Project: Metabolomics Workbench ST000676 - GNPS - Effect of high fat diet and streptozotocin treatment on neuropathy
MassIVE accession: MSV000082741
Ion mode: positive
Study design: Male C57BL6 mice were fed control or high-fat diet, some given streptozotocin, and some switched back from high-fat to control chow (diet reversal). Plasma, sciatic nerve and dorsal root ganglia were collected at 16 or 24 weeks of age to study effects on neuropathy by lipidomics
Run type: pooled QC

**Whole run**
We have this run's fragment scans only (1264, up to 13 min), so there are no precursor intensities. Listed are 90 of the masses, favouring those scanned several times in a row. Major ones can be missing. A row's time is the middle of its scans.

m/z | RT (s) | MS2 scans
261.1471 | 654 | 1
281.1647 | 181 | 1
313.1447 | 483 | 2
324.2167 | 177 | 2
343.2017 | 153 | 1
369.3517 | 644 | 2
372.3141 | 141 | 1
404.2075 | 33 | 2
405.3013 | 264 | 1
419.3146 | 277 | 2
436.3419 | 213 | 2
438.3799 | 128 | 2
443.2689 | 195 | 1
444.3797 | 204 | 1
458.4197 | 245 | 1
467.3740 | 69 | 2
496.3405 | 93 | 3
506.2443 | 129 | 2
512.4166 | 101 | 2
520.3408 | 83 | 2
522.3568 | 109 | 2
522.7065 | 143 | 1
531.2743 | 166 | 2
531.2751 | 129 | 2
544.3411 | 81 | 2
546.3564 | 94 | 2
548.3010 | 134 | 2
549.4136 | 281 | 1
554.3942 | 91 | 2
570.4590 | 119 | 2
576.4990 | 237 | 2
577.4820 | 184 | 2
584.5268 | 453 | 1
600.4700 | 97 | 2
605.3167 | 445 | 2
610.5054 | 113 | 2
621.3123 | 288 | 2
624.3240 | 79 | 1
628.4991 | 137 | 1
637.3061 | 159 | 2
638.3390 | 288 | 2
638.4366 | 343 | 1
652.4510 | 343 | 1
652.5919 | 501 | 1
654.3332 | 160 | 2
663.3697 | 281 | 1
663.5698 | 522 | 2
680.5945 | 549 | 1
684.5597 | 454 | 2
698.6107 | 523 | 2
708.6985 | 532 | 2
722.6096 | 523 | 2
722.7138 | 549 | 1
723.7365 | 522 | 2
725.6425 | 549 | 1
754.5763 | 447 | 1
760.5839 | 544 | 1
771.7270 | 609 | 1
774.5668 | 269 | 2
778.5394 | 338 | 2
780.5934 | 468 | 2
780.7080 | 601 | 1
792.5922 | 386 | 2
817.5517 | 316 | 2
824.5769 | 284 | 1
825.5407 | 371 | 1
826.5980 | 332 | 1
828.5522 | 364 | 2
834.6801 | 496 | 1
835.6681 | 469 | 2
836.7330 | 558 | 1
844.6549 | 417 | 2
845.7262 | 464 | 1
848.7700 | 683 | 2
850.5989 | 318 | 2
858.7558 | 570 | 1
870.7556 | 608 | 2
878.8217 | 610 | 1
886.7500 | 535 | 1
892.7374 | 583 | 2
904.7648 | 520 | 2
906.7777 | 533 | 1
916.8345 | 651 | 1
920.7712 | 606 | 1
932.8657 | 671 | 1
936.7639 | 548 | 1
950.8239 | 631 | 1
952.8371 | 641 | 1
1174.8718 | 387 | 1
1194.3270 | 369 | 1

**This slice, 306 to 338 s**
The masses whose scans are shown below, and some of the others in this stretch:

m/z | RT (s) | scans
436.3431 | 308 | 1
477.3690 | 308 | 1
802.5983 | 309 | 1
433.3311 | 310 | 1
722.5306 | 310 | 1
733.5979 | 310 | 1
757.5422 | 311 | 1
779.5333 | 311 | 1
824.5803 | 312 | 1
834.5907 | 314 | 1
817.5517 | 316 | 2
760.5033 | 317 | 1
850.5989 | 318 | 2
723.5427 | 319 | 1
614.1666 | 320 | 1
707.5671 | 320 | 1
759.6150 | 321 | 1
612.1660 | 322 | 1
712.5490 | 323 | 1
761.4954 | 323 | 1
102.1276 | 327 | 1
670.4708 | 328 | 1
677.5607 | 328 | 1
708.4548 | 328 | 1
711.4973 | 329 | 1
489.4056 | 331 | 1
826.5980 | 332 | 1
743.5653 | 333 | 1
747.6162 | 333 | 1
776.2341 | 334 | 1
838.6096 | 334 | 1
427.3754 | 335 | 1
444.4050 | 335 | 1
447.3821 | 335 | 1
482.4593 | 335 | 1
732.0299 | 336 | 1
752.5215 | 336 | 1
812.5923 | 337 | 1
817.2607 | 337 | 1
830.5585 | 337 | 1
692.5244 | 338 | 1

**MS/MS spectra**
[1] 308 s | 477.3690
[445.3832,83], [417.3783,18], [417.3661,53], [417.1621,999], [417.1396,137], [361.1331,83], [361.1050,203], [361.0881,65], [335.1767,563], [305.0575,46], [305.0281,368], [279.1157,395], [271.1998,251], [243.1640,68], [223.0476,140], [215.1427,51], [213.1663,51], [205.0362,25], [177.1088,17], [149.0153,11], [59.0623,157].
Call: Ion formula probably C28H49N2O4+. Another ion of the same compound would help confirm this. Much of the strong signal is not assigned to this ion.

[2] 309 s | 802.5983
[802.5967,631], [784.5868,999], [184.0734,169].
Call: Likely the lipid PC 36:2;O (C44H84NO9P, [M+H]+). A better scan would help confirm this. (p = 0.75).
Peak assignments: 802.5967 C44H85NO9P+ (precursor); 784.5868 C44H83NO8P+ loss of H2O; 184.0734 C5H15NO4P+

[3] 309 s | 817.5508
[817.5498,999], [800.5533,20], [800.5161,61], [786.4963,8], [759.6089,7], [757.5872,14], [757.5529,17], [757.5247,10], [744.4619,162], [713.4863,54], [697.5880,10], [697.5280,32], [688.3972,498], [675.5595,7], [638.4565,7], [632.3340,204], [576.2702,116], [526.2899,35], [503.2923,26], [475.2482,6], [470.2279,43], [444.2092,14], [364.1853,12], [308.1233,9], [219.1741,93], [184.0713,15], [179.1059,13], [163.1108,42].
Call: Ion formula probably C48H73N4O7+. A better scan would help confirm this. (p = 0.68).
Peak assignments: 817.5498 C48H73N4O7+ (precursor); 800.5161 C48H70N3O7+ loss of NH3; 688.3972 C40H54N3O7+ loss of C8H19N; 632.3340 C36H46N3O7+ loss of C12H27N; 576.2702 C32H38N3O7+; 526.2899 C29H40N3O6+; 503.2923 C31H39N2O4+; 470.2279 C25H32N3O6+; 219.1741 C15H23O+; 163.1108 C11H15O+

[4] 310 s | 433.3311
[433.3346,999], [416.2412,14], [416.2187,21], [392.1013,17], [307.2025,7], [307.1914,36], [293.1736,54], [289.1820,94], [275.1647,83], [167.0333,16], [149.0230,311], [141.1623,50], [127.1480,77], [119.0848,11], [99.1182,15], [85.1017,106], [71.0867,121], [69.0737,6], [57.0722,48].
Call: By mass alone: 127.1480 C9H19+, 85.1017 C6H13+.

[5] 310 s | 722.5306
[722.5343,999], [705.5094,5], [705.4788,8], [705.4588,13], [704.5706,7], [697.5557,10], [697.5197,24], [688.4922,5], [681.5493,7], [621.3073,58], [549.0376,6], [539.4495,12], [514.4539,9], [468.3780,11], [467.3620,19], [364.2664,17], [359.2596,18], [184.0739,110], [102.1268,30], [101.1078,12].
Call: Ion formula probably C38H77NO9P+. A better scan would help confirm this. (p = 0.56).
Peak assignments: 722.5343 C38H77NO9P+ (precursor); 705.5094 C38H74O9P+ loss of NH3; 688.4922 C37H71NO8P+; 467.3620 C27H49NO5+•; 184.0739 C5H15NO4P+; 102.1268 C6H16N+

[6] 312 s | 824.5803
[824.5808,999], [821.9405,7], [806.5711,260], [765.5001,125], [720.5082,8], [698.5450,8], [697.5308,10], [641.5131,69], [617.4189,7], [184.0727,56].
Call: Elutes with scan 2, and the two masses fit one molecule, C44H84NO9P, as [M+H]+ there and [M+Na]+ here. From this scan alone: A weak lead: PC 38:5;O, C46H82NO9P, [M+H]+. (p = 0.59).
Peak assignments: 824.5808 C46H83NO9P+ (precursor); 806.5711 C46H81NO8P+ loss of H2O; 184.0727 C5H15NO4P+

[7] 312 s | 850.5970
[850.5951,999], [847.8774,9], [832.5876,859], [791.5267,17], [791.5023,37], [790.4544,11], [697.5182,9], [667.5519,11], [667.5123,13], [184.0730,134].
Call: Likely the lipid PC 40:6;O (C48H84NO9P, [M+H]+). (p = 0.85).
Peak assignments: 850.5951 C48H85NO9P+ (precursor); 832.5876 C48H83NO8P+ loss of H2O; 184.0730 C5H15NO4P+

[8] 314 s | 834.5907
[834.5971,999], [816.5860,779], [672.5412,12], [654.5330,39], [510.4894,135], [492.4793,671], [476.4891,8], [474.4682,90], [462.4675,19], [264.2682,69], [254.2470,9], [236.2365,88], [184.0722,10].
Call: A weak lead: Hex2Cer 32:1;O2, C44H83NO13, [M+H]+. (p = 0.57).
Peak assignments: 834.5971 C44H84NO13+ (precursor); 816.5860 C44H82NO12+ loss of H2O; 654.5330 C38H72NO7+ loss of C6H12O6; 510.4894 C32H64NO3+; 492.4793 C32H62NO2+; 474.4682 C32H60NO+; 264.2682 C18H34N+; 236.2365 C16H30N+

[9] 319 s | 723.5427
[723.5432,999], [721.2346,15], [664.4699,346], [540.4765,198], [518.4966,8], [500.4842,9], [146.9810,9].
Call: A weak lead: SM 34:2;O2, C39H77N2O6P, [M+Na]+. (p = 0.55).
Peak assignments: 723.5432 C39H77N2NaO6P+ (precursor); 664.4699 C36H68NNaO6P+ loss of C3H9N

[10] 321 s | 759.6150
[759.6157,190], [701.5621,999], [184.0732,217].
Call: Ion formula probably C44H85N2NaO4P+. A better scan would help confirm this. (p = 0.71).
Peak assignments: 759.6157 C44H85N2NaO4P+ (precursor); 701.5621 C42H79NaO4P+ loss of C2H6N2

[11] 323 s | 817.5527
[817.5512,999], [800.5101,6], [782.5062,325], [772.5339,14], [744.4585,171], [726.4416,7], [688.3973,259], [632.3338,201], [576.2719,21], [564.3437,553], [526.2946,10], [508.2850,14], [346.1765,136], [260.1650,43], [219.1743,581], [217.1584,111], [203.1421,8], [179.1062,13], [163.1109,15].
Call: C48H73N4O7+; most likely C48H69N3O7 as [M+NH4]+. No structure assigned. (p = 0.74). Class: Benzene and substituted derivatives.
Peak assignments: 817.5512 C48H73N4O7+ (precursor); 782.5062 C48H68N3O6+ loss of H2O + NH3; 744.4585 C44H62N3O7+ loss of C4H11N; 688.3973 C40H54N3O7+ loss of C8H19N; 632.3338 C36H46N3O7+ loss of C12H27N; 564.3437 C33H46N3O5+; 346.1765 C18H24N3O4+; 260.1650 C16H22NO2+; 219.1743 C15H23O+; 217.1584 C15H21O+
Ranked candidates for C48H69N3O7 [M+NH4]+: CC(C)(C)c1cc(Cn2c(=O)n(Cc3cc(C(C)(C)C)c(O)c(C(C)(C)C)c3)c(=O)n(C(O)c3cc(C(C)(C)C)c(O)c(C(C)(C)C)c3)c2=O)cc(C(C)(C)C)c1O (in silico) 0.12; CC(C)(C)c1cc(Cn2c(=O)n(Cc3cc(C(C)(C)C)c(O)c(C(C)(C)C)c3)c(=O)n(Cc3cc(C(C)(C)C)c(O)c(C(C)(C)CO)c3)c2=O)cc(C(C)(C)C)c1O (in silico) 0.04; something else 0.84

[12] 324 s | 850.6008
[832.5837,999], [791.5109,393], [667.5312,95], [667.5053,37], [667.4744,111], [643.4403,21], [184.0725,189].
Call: Likely the lipid PC 40:6;O (C48H84NO9P, [M+H]+). (p = 0.83).
Peak assignments: 832.5837 C48H83NO8P+ loss of H2O; 184.0725 C5H15NO4P+

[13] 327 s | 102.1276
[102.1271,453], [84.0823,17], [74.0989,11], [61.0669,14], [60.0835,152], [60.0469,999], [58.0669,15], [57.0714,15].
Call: Ion formula probably C6H16N+.

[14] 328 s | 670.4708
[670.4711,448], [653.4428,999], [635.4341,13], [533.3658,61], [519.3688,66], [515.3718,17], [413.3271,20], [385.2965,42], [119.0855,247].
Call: C40H64NO7+; most likely C40H60O7 as [M+NH4]+. No structure assigned. (p = 0.79).
Peak assignments: 670.4711 C40H64NO7+ (precursor); 653.4428 C40H61O7+ loss of NH3; 519.3688 C31H51O6+ loss of C9H13NO; 119.0855 C9H11+

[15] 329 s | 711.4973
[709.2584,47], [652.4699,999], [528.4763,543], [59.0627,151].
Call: Ion formula probably C42H67N2O7+. Another ion of the same compound would help confirm this. (p = 0.82).
Peak assignments: 652.4699 C41H64O6+•; 528.4763 C35H62NO2+ loss of C7H5NO5

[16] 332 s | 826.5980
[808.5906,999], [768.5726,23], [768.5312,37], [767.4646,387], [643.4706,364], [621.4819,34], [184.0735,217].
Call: Ion formula probably C46H85NO9P+. A better scan would help confirm this.

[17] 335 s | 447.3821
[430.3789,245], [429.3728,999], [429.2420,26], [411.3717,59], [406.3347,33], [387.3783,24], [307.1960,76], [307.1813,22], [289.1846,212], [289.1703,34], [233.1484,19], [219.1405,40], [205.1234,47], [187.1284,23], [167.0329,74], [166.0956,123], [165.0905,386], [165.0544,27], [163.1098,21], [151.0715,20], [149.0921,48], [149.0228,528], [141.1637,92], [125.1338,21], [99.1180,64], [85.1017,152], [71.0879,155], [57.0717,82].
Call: [M+H]+ of C29H50O3; a weak lead is Tocopherylquinone, CC1=C(C)C(=O)C(CCC(C)(O)CCCC(C)CCCC(C)CCCC(C)C)=C(C)C1=O or something close to it. (p = 0.55). Class: Prenol lipids.
Peak assignments: 429.3728 C29H49O2+ loss of H2O; 165.0905 C10H13O2+; 141.1637 C10H21+; 85.1017 C6H13+

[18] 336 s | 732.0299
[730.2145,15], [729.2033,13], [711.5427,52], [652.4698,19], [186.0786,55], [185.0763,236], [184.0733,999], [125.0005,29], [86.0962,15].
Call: No confident match or formula.

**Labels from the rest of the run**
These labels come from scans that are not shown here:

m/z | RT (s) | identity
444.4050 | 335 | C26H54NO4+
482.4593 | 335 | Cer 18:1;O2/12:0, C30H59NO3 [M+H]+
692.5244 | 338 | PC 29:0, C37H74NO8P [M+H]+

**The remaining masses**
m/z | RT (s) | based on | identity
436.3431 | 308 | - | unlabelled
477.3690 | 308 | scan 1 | tentatively C28H49N2O4+ (the spectrum may be mixed)
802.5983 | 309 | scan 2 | likely PC 36:2;O, C44H84NO9P [M+H]+
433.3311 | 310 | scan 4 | unlabelled
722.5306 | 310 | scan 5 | tentatively C38H77NO9P+
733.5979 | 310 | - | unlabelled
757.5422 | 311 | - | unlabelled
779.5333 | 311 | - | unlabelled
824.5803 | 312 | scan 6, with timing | tentatively PC 38:5;O, C46H82NO9P [M+H]+, though it may just be [M+Na]+ of the molecule that gives 802.5983 (likely PC 36:2;O)
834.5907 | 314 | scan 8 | tentatively Hex2Cer 32:1;O2, C44H83NO13 [M+H]+
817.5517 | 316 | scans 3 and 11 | probably C48H69N3O7 [M+NH4]+
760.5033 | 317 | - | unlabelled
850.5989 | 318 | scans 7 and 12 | likely PC 40:6;O, C48H84NO9P [M+H]+
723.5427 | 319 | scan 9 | tentatively SM 34:2;O2, C39H77N2O6P [M+Na]+
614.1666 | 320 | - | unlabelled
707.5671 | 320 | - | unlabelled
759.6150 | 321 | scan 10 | tentatively C44H85N2NaO4P+
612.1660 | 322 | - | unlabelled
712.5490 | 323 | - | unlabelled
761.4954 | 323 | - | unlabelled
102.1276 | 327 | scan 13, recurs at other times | tentatively C6H16N+ (perhaps background, or a peak's tail)
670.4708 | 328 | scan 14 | probably C40H60O7 [M+NH4]+
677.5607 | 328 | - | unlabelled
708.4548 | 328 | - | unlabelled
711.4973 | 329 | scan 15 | tentatively C42H67N2O7+
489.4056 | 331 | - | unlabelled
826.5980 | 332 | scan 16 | tentatively C46H85NO9P+
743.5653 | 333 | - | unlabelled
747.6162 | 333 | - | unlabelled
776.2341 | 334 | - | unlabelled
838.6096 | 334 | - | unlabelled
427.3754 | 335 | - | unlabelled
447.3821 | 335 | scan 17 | tentatively Tocopherylquinone or an isomer, C29H50O3 [M+H]+
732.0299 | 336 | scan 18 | unlabelled
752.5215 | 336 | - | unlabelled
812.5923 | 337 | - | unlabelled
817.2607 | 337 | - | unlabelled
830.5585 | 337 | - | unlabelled